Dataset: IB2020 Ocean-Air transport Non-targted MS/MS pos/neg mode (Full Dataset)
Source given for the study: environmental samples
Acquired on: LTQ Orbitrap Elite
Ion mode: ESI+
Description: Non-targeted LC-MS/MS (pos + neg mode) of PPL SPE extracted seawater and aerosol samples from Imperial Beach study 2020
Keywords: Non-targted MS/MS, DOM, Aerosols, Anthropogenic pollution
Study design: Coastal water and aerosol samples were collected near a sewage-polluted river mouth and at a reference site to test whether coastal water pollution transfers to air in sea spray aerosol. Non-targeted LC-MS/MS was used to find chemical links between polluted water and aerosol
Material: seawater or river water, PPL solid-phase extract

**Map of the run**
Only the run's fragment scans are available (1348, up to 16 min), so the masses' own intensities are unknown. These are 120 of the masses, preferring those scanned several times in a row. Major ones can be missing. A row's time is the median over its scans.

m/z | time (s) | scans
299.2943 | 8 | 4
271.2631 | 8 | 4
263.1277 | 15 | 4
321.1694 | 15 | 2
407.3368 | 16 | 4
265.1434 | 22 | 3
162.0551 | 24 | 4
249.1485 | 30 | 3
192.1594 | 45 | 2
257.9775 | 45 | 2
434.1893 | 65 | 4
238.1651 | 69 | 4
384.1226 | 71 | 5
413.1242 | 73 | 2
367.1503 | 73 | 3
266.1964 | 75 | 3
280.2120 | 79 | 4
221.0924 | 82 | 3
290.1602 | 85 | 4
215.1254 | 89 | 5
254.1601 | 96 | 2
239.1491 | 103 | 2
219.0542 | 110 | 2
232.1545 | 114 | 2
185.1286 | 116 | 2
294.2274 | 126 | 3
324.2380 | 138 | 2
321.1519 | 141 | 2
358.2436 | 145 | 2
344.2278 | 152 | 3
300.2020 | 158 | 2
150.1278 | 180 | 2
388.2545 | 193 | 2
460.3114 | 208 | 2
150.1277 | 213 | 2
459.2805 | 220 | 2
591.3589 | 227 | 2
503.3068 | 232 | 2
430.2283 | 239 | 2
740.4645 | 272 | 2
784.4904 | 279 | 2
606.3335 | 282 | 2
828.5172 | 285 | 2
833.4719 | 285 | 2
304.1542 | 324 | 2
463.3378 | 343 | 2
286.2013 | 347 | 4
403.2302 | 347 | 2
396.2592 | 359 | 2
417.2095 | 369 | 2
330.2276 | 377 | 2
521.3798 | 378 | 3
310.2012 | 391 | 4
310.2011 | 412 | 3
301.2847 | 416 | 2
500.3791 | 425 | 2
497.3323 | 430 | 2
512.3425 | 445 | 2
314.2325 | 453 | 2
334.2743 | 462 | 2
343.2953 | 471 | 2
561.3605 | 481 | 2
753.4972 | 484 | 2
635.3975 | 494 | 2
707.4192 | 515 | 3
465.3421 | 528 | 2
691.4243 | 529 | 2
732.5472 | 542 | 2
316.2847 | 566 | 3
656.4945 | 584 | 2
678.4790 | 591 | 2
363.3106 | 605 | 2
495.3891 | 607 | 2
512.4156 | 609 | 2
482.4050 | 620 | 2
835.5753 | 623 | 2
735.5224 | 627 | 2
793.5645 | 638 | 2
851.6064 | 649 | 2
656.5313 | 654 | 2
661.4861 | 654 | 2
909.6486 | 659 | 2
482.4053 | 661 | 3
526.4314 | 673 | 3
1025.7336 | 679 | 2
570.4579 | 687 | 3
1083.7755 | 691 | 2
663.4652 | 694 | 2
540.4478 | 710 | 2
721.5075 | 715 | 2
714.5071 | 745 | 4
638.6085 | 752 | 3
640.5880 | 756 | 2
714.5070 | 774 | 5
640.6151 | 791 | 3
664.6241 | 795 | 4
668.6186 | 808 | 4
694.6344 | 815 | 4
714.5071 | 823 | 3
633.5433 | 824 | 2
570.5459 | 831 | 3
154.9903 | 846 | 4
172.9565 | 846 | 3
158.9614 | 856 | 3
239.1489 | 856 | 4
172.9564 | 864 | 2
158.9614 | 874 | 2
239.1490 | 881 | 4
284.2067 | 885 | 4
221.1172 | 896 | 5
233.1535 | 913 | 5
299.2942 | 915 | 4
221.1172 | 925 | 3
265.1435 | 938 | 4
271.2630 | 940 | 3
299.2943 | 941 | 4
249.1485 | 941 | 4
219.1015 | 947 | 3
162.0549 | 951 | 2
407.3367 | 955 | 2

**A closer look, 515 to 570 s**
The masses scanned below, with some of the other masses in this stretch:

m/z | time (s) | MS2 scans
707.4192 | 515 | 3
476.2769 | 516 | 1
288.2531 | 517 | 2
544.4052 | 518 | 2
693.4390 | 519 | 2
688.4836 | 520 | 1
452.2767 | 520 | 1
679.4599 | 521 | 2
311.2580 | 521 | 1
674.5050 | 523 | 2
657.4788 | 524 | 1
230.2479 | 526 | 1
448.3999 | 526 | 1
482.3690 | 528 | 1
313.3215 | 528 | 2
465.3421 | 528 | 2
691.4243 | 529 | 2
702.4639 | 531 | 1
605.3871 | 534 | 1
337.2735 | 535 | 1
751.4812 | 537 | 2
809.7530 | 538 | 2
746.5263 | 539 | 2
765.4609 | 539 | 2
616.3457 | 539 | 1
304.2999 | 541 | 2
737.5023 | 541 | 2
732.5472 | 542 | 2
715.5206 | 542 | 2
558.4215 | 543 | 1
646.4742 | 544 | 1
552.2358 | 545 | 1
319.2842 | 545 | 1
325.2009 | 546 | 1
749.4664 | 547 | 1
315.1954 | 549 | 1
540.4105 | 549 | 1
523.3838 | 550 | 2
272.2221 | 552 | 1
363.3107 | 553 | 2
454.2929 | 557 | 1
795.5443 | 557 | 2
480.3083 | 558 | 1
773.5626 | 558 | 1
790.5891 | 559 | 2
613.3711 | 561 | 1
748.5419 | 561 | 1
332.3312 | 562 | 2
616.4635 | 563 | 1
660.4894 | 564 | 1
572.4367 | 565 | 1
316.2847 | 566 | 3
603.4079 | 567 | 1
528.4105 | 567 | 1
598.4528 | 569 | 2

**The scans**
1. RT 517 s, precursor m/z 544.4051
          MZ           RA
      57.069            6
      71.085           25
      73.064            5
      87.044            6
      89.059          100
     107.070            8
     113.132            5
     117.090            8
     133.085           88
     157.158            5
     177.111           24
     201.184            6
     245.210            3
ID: Tentatively CCCCCCCCOCCOCCOCCOCCOCCOCCOCCOCCOCCO (C26H54O10, [M+NH4]+). Likely class: Organooxygen compounds.
Assigned peaks:
- 201.184: C12H25O2+
- 177.111: C8H17O4+
- 157.158: C10H21O+
- 133.085: C6H13O3+
- 117.090: C6H13O2+
- 113.132: C8H17+
- 107.070: C4H11O3+
- 89.059: C4H9O2+
- 87.044: C4H7O2+
- 73.064: C4H9O+
- 71.085: C5H11+
- 57.069: C4H9+
Ranked candidates for C26H54O10 [M+NH4]+:
- CCCCCCCCOCCOCCOCCOCCOCCOCCOCCOCCOCCO 57%
- CCCCC(CC)COCCOCCOCCOCCOCCOCCOCCOCCOCCO 7%
- not listed 36%

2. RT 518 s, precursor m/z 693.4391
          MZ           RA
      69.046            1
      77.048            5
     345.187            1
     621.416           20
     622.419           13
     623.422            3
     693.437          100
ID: Tentative composition C33H66NaO13+.

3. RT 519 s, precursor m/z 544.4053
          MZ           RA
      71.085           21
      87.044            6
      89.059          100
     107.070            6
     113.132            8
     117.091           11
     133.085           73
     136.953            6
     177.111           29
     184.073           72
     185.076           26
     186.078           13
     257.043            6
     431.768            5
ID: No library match. No formula scored well. Low-mass fragments fit 133.085 C6H13O3+, 117.091 C6H13O2+, 113.132 C8H17+, 107.070 C4H11O3+, 89.059 C4H9O2+, 87.044 C4H7O2+, 71.085 C5H11+. Commonly read as 133.085 (polyethylene glycol unit), 89.059 (polyethylene glycol unit), though other structures fit.

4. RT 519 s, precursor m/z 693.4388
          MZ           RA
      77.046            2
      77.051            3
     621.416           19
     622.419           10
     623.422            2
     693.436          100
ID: Tentative composition C33H66NaO13+.
Assigned peaks:
- 693.436: C33H66NaO13+ (precursor)
- 621.416: C30H62NaO11+ (C3H4O2 lost)
Ranked candidates for C33H66O13 [M+Na]+:
- CCCCCCCCCCOCCOCCOCCOCCOCCOCCOCCOCCOCCOCCOCCC(=O)O 10%
- CC(O)COC(C)COC(C)COC(C)COC(C)COC(C)COC(C)COC(C)COC(C)COC(C)COCCC(=O)O 6%
- not listed 84%

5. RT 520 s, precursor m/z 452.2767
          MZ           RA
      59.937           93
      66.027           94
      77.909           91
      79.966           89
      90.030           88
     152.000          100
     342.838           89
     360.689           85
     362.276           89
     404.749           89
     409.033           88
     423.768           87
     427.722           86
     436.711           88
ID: Tentative composition C21H43NO7P+. A better scan would help confirm this.

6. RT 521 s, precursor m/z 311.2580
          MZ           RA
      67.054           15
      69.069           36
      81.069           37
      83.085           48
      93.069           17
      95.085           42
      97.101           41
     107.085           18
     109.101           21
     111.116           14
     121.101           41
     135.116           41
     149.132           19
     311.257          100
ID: Likely formula C19H36O4 ([M+H-H2O]+, ion C19H35O3+). Likely class: Glycerolipids.
Assigned peaks:
- 311.257: C19H35O3+ (precursor)
- 149.132: C11H17+
- 135.116: C10H15+
- 121.101: C9H13+
- 111.116: C8H15+
- 109.101: C8H13+
- 107.085: C8H11+
- 97.101: C7H13+
- 95.085: C7H11+
- 93.069: C7H9+
- 83.085: C6H11+
- 81.069: C6H9+
- 69.069: C5H9+
- 67.054: C5H7+

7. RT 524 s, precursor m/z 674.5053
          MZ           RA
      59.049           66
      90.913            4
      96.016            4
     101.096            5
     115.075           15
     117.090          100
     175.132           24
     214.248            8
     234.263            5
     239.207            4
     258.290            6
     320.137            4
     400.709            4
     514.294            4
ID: [M+NH4]+ of C33H68O12, probably PPG (11), CC(O)COC(C)COC(C)COC(C)COC(C)COC(C)COC(C)COC(C)COC(C)COC(C)COC(C)CO. Likely class: Organooxygen compounds.
Assigned peaks:
- 175.132: C9H19O3+
- 117.090: C6H13O2+
- 115.075: C6H11O2+
- 101.096: C6H13O+
- 59.049: C3H7O+
Ranked candidates for C33H68O12 [M+NH4]+:
- PPG (11), CC(O)COC(C)COC(C)COC(C)COC(C)COC(C)COC(C)COC(C)COC(C)COC(C)COC(C)CO 89%
- not listed 11%

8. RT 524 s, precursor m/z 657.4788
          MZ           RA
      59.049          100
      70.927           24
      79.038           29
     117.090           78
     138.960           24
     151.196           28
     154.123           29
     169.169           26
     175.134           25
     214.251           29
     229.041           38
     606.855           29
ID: Tentatively PPG (11), CC(O)COC(C)COC(C)COC(C)COC(C)COC(C)COC(C)COC(C)COC(C)COC(C)COC(C)CO (C33H68O12, [M+H]+).

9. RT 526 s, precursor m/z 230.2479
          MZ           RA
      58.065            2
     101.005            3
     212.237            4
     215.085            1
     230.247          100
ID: Likely formula C14H31NO ([M+H]+, ion C14H32NO+).
Assigned peaks:
- 230.247: C14H32NO+ (precursor)
- 212.237: C14H30N+ (H2O lost)
- 58.065: C3H8N+
Ranked candidates for C14H31NO [M+H]+:
- 12-(dimethylamino)dodecan-6-ol, CCCCCC(O)CCCCCCN(C)C 8%
- CCCCCCCCC(CN(C)C)C(C)O (in silico) 7%
- not listed 85%

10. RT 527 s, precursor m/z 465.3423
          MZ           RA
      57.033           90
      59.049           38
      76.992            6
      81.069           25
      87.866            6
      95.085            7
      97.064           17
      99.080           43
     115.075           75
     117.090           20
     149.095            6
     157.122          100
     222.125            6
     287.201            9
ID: Likely formula C24H48O8 ([M+H]+, ion C24H49O8+). Likely class: Organooxygen compounds.
Assigned peaks:
- 157.122: C9H17O2+
- 149.095: C10H13O+
- 117.090: C6H13O2+
- 115.075: C6H11O2+
- 99.080: C6H11O+
- 97.064: C6H9O+
- 95.085: C7H11+
- 81.069: C6H9+
- 59.049: C3H7O+
- 57.033: C3H5O+
Ranked candidates:
- C=CCOCC(C)OCC(C)OCC(C)OCC(C)OCC(C)OCC(C)OCC(C)O as [M+H]+ (in silico) 16%
- PPG (8), CC(O)COC(C)COC(C)COC(C)COC(C)COC(C)COC(C)COC(C)CO as [M+H-H2O]+ 10%
- not listed 74%

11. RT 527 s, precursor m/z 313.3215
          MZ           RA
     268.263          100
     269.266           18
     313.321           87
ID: Likely N-[3-(dimethylamino)propyl]tetradecanamide, CCCCCCCCCCCCCC(=O)NCCCN(C)C or a close isomer (C19H40N2O, [M+H]+). Likely class: Fatty Acyls.
Assigned peaks:
- 313.321: C19H41N2O+ (precursor)
- 268.263: C17H34NO+ (C2H7N lost)

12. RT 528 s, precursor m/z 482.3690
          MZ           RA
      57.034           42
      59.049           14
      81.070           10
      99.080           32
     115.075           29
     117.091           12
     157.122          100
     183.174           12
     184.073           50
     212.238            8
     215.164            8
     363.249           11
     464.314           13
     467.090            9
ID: Elutes with scan 10, and the two masses fit one molecule, C24H48O8, as [M+H]+ there and [M+NH4]+ here. Going by this scan only: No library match. No formula scored well. Low-mass fragments fit 157.122 C9H17O2+, 115.075 C6H11O2+, 99.080 C6H11O+, 81.070 C6H9+, 59.049 C3H7O+.

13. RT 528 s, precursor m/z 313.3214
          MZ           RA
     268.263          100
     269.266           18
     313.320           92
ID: Likely N-[3-(dimethylamino)propyl]tetradecanamide, CCCCCCCCCCCCCC(=O)NCCCN(C)C or a close isomer (C19H40N2O, [M+H]+). Likely class: Fatty Acyls.
Assigned peaks:
- 313.320: C19H41N2O+ (precursor)
- 268.263: C17H34NO+ (C2H7N lost)

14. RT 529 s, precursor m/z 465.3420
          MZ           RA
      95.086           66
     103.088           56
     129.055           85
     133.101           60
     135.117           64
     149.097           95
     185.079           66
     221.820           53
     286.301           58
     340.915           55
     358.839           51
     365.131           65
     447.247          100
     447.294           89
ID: Tentative composition C24H49O8+. A better scan would help confirm this.

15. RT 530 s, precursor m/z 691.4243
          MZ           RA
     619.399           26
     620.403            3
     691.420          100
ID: Likely formula C33H64O13 ([M+Na]+, ion C33H64NaO13+). This ion alone may not settle the call.
Assigned peaks:
- 691.420: C33H64NaO13+ (precursor)
- 619.399: C30H60NaO11+ (C3H4O2 lost)

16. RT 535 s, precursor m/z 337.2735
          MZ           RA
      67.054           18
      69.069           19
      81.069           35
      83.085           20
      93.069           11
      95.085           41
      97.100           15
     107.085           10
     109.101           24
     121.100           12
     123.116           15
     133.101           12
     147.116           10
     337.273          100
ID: A weak lead: MG 18:2, C21H38O4, [M+H-H2O]+.
Assigned peaks:
- 337.273: C21H37O3+ (precursor)
- 147.116: C11H15+
- 133.101: C10H13+
- 123.116: C9H15+
- 121.100: C9H13+
- 109.101: C8H13+
- 107.085: C8H11+
- 97.100: C7H13+
- 95.085: C7H11+
- 93.069: C7H9+
- 83.085: C6H11+
- 81.069: C6H9+
- 69.069: C5H9+
- 67.054: C5H7+

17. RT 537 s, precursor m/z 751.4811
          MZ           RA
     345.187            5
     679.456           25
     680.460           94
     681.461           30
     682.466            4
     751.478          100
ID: Tentative composition C44H68N2O6P+. A better scan would help confirm this.

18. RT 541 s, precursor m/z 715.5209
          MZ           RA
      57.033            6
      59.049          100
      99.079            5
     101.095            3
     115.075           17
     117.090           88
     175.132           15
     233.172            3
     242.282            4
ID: C36H74O13, seen as [M+H]+; assigned to PPG (12), CC(O)COC(C)COC(C)COC(C)COC(C)COC(C)COC(C)COC(C)COC(C)COC(C)COC(C)COC(C)CO. Likely class: Organooxygen compounds.
Assigned peaks:
- 175.132: C9H19O3+
- 117.090: C6H13O2+
- 115.075: C6H11O2+
- 99.079: C6H11O+
- 59.049: C3H7O+
- 57.033: C3H5O+
Ranked candidates for C36H74O13 [M+H]+:
- PPG (12), CC(O)COC(C)COC(C)COC(C)COC(C)COC(C)COC(C)COC(C)COC(C)COC(C)COC(C)COC(C)CO 95%
- not listed 5%

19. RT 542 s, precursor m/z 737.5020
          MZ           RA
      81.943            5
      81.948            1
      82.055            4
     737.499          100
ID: Comes out with scan 18, and the two masses fit one molecule, C36H74O13, as [M+H]+ there and [M+Na]+ here. So this ion is probably C36H74NaO13+.

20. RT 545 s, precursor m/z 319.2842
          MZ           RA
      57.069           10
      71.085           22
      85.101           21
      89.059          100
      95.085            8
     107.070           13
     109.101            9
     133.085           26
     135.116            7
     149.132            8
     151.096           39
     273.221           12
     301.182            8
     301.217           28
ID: Likely Triethylene Glycol Monododecyl Ether, CCCCCCCCCCCCOCCOCCOCCO or a close isomer (C18H38O4, [M+H]+).
Assigned peaks:
- 151.096: C6H15O4+
- 149.132: C11H17+
- 135.116: C10H15+
- 109.101: C8H13+
- 107.070: C4H11O3+
- 95.085: C7H11+
- 85.101: C6H13+
- 71.085: C5H11+
- 57.069: C4H9+
Ranked candidates for C18H38O4 [M+H]+:
- Triethylene Glycol Monododecyl Ether, CCCCCCCCCCCCOCCOCCOCCO 28%
- not listed 72%

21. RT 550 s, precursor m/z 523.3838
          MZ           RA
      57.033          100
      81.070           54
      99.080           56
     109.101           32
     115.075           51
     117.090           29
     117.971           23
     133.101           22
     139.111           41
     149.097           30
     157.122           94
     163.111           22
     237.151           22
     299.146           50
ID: Likely formula C27H54O9 ([M+H]+, ion C27H55O9+). Likely class: Organooxygen compounds. A better scan would help confirm this.
Assigned peaks:
- 163.111: C11H15O+
- 157.122: C9H17O2+
- 139.111: C9H15O+
- 133.101: C10H13+
- 117.090: C6H13O2+
- 115.075: C6H11O2+
- 109.101: C8H13+
- 99.080: C6H11O+
- 81.070: C6H9+
- 57.033: C3H5O+
Ranked candidates:
- PPG (9), CC(O)COC(C)COC(C)COC(C)COC(C)COC(C)COC(C)COC(C)COC(C)CO as [M+H-H2O]+ 13%
- C=CCOCC(C)OCC(C)OCC(C)OCC(C)OCC(C)OCC(C)OCC(C)OCC(C)O as [M+H]+ (in silico) 11%
- C=CCOC(C)COC(C)COC(C)COC(C)COC(C)COC(C)COC(C)COC(C)CO as [M+H]+ (in silico) 3%
- not listed 73%

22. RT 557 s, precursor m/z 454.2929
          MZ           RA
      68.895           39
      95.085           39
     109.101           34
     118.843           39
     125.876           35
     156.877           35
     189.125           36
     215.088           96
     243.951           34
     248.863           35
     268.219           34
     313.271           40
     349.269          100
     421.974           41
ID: Lipid: LPE 16:0 (C21H44NO7P, [M+H]+).
Assigned peaks:
- 109.101: C8H13+
- 95.085: C7H11+

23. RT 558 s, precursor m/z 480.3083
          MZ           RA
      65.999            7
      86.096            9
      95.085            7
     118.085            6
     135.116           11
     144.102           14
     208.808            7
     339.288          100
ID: Lipid: LPE 18:1 (C23H46NO7P, [M+H]+).
Assigned peaks:
- 339.288: C21H39O3+
- 144.102: C7H14NO2+
- 135.116: C10H15+
- 118.085: C5H12NO2+
- 95.085: C7H11+

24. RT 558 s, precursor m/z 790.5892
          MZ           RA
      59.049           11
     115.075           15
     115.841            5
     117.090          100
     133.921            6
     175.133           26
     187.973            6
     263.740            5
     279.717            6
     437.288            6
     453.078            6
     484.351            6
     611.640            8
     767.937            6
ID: Tentatively CC(O)COC(C)COC(C)COC(C)COC(C)COC(C)COC(C)COC(C)COC(C)COC(C)COC(C)COC(C)COC(C)CO (C39H80O14, [M+NH4]+). Likely class: Organooxygen compounds. A better scan would help confirm this.
Assigned peaks:
- 175.133: C9H19O3+
- 117.090: C6H13O2+
- 115.075: C6H11O2+
- 59.049: C3H7O+
Ranked candidates for C39H80O14 [M+NH4]+:
- CC(O)COC(C)COC(C)COC(C)COC(C)COC(C)COC(C)COC(C)COC(C)COC(C)COC(C)COC(C)COC(C)CO 69%
- not listed 31%

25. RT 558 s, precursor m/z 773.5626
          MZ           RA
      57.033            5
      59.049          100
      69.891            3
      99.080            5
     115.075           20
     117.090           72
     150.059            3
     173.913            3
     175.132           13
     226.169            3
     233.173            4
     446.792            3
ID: Comes out with scan 24, and together they fit one molecule, C39H80O14, as [M+NH4]+ there and [M+H]+ here. [M+H]+ of C39H80O14, probably CC(O)COC(C)COC(C)COC(C)COC(C)COC(C)COC(C)COC(C)COC(C)COC(C)COC(C)COC(C)COC(C)CO.
Assigned peaks:
- 175.132: C9H19O3+
- 117.090: C6H13O2+
- 115.075: C6H11O2+
- 99.080: C6H11O+
- 59.049: C3H7O+
- 57.033: C3H5O+
Ranked candidates for C39H80O14 [M+H]+:
- CC(O)COC(C)COC(C)COC(C)COC(C)COC(C)COC(C)COC(C)COC(C)COC(C)COC(C)COC(C)COC(C)CO 74%
- not listed 26%

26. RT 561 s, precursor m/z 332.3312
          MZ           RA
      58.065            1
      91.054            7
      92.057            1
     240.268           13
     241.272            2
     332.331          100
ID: [M]+ of C23H42N: Benzyl-dimethyl-tetradecylammonium, CCCCCCCCCCCCCC[N+](C)(C)Cc1ccccc1, or an isomer much like it. Likely class: Benzene and substituted derivatives.
Assigned peaks:
- 332.331: C23H42N+ (precursor)
- 240.268: C16H34N+ (C7H8 lost)
- 91.054: C7H7+
- 58.065: C3H8N+

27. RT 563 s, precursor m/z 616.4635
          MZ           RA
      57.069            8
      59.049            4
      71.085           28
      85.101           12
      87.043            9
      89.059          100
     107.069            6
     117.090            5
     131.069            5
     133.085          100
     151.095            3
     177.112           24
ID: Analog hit: Polidocanol | CCCCCCCCCCCCOCCOCCOCCOCCOCCOCCOCCOCCOCCO | [M+NH4]+ | delta +15.9949 | +O. Ion C30H66NO11+, neutral C30H62O11. Probably an extra oxygen (hydroxylated or oxidized form); the site is not known. The link is tentative.
Assigned peaks:
- 177.112: C8H17O4+
- 151.095: C6H15O4+
- 133.085: C6H13O3+
- 131.069: C6H11O3+
- 117.090: C6H13O2+
- 107.069: C4H11O3+
- 89.059: C4H9O2+
- 87.043: C4H7O2+
- 85.101: C6H13+
- 71.085: C5H11+
- 59.049: C3H7O+
- 57.069: C4H9+

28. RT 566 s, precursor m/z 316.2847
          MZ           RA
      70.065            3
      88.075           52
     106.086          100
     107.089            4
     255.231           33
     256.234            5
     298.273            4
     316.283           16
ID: Likely N,N-bis(2-hydroxyethyl)tetradecanamide, CCCCCCCCCCCCCC(=O)N(CCO)CCO or a close isomer (C18H37NO3, [M+H]+). Likely class: Fatty Acyls.
Assigned peaks:
- 316.283: C18H38NO3+ (precursor)
- 255.231: C16H31O2+ (C2H7NO lost)
- 106.086: C4H12NO2+
- 88.075: C4H10NO+

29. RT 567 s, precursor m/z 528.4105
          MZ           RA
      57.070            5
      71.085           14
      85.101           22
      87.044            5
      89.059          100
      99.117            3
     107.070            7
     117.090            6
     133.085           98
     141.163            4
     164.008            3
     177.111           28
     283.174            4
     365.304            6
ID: Likely CCCCCCCCCCOCCOCCOCCOCCOCCOCCOCCOCCO or a close isomer (C26H54O9, [M+NH4]+). Likely class: Organooxygen compounds.
Assigned peaks:
- 365.304: C23H41O3+
- 177.111: C8H17O4+
- 141.163: C10H21+
- 133.085: C6H13O3+
- 117.090: C6H13O2+
- 107.070: C4H11O3+
- 89.059: C4H9O2+
- 87.044: C4H7O2+
- 85.101: C6H13+
- 71.085: C5H11+
- 57.070: C4H9+

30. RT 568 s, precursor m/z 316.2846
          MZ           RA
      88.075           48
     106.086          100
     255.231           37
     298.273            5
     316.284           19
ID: Likely N,N-bis(2-hydroxyethyl)tetradecanamide, CCCCCCCCCCCCCC(=O)N(CCO)CCO or a close isomer (C18H37NO3, [M+H]+). Likely class: Fatty Acyls.
Assigned peaks:
- 316.284: C18H38NO3+ (precursor)
- 298.273: C18H36NO2+ (H2O lost)
- 255.231: C16H31O2+ (C2H7NO lost)
- 106.086: C4H12NO2+
- 88.075: C4H10NO+

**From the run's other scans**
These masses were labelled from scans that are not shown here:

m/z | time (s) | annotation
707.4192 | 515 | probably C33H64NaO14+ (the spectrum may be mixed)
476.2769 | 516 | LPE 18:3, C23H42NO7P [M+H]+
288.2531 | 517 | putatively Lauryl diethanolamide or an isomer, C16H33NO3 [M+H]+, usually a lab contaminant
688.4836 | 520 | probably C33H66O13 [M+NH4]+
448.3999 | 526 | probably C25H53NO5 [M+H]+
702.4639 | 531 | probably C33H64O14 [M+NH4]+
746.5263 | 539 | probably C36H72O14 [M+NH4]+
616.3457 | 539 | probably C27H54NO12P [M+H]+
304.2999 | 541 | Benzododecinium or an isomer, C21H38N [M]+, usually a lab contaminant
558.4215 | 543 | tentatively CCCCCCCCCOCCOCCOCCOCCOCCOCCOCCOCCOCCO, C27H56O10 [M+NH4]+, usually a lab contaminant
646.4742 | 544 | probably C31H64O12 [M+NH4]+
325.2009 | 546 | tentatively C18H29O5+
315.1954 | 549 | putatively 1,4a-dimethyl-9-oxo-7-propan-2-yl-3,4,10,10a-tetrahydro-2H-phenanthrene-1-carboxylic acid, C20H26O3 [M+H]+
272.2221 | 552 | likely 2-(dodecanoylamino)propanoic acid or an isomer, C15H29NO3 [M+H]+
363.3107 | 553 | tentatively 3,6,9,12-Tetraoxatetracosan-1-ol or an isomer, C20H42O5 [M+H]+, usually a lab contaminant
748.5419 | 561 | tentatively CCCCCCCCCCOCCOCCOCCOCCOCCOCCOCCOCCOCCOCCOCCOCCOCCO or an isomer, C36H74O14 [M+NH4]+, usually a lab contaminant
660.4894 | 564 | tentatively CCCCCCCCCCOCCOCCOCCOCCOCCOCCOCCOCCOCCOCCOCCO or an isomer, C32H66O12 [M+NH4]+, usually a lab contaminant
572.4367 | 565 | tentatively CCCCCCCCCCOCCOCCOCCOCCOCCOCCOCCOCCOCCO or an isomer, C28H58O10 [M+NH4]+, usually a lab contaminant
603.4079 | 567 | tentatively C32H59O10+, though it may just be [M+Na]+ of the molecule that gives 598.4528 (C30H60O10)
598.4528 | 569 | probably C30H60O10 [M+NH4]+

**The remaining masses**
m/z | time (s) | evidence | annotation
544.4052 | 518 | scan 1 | tentatively CCCCCCCCOCCOCCOCCOCCOCCOCCOCCOCCOCCO, C26H54O10 [M+NH4]+, usually a lab contaminant
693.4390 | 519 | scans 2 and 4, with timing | probably [M+Na]+ of the molecule that gives 688.4836 (C33H66O13)
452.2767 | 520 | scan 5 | tentatively C21H43NO7P+
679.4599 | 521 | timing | probably [M+Na]+ of the molecule that gives 674.5050 (likely PPG (11)), usually a lab contaminant
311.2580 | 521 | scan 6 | probably C19H36O4 [M+H-H2O]+
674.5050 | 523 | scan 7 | likely PPG (11), C33H68O12 [M+NH4]+, usually a lab contaminant
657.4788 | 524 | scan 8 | tentatively PPG (11), C33H68O12 [M+H]+, usually a lab contaminant
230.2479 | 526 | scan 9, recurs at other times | probably C14H31NO [M+H]+ (perhaps background, or a peak's tail)
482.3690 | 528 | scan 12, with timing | probably [M+NH4]+ of the molecule that gives 465.3421 (C24H48O8)
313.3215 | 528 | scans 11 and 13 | likely N-[3-(dimethylamino)propyl]tetradecanamide or an isomer, C19H40N2O [M+H]+, usually a lab contaminant
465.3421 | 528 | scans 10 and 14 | probably C24H48O8 [M+H]+
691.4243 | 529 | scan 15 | probably C33H64O13 [M+Na]+
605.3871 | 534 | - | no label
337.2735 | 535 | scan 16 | tentatively MG 18:2, C21H38O4 [M+H-H2O]+
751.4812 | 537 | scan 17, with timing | tentatively C44H68N2O6P+, though it may just be [M+Na]+ of the molecule that gives 746.5263 (C36H72O14)
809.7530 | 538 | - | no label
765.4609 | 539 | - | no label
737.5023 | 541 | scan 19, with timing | probably [M+Na]+ of the molecule that gives 715.5206 (PPG (12)), usually a lab contaminant
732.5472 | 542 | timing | probably [M+NH4]+ of the molecule that gives 715.5206 (PPG (12)), usually a lab contaminant
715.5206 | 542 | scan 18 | PPG (12), C36H74O13 [M+H]+, usually a lab contaminant
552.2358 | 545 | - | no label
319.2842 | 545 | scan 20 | likely Triethylene Glycol Monododecyl Ether or an isomer, C18H38O4 [M+H]+, usually a lab contaminant
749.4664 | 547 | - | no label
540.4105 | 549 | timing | probably [M+NH4]+ of the molecule that gives 523.3838 (C27H54O9)
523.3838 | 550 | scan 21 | probably C27H54O9 [M+H]+
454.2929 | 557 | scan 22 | LPE 16:0, C21H44NO7P [M+H]+
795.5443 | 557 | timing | probably [M+Na]+ of the molecule that gives 773.5626 (C39H80O14), usually a lab contaminant
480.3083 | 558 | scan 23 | LPE 18:1, C23H46NO7P [M+H]+
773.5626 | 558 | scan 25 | likely CC(O)COC(C)COC(C)COC(C)COC(C)COC(C)COC(C)COC(C)COC(C)COC(C)COC(C)COC(C)COC(C)CO, C39H80O14 [M+H]+, usually a lab contaminant
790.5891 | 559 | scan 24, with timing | probably [M+NH4]+ of the molecule that gives 773.5626 (C39H80O14), usually a lab contaminant
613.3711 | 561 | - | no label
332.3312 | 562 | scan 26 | Benzyl-dimethyl-tetradecylammonium or an isomer, C23H42N [M]+, usually a lab contaminant
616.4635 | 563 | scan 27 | probably C30H62O11 [M+NH4]+
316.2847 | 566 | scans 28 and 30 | likely N,N-bis(2-hydroxyethyl)tetradecanamide or an isomer, C18H37NO3 [M+H]+, usually a lab contaminant
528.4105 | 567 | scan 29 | likely CCCCCCCCCCOCCOCCOCCOCCOCCOCCOCCOCCO or an isomer, C26H54O9 [M+NH4]+, usually a lab contaminant

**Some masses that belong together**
- At 520 s, 2 masses probably come from one molecule, C33H66O13: 688.4836 [M+NH4]+ and 693.4390 [M+Na]+.
- At 523 s, 2 masses probably come from one molecule, likely PPG (11) (C33H68O12), usually a lab contaminant: 674.5050 [M+NH4]+ and 679.4599 [M+Na]+.
- At 528 s, 2 masses probably come from one molecule, C24H48O8: 465.3421 [M+H]+ and 482.3690 [M+NH4]+.
- At 542 s, 3 masses probably come from one molecule, PPG (12) (C36H74O13), usually a lab contaminant: 715.5206 [M+H]+, 737.5023 [M+Na]+ and 732.5472 [M+NH4]+.
- At 550 s, 2 masses probably come from one molecule, C27H54O9: 523.3838 [M+H]+ and 540.4105 [M+NH4]+.
- At 558 s, 3 masses probably come from one molecule, likely CC(O)COC(C)COC(C)COC(C)COC(C)COC(C)COC(C)COC(C)COC(C)COC(C)COC(C)COC(C)COC(C)CO (C39H80O14), usually a lab contaminant: 773.5626 [M+H]+, 795.5443 [M+Na]+ and 790.5891 [M+NH4]+.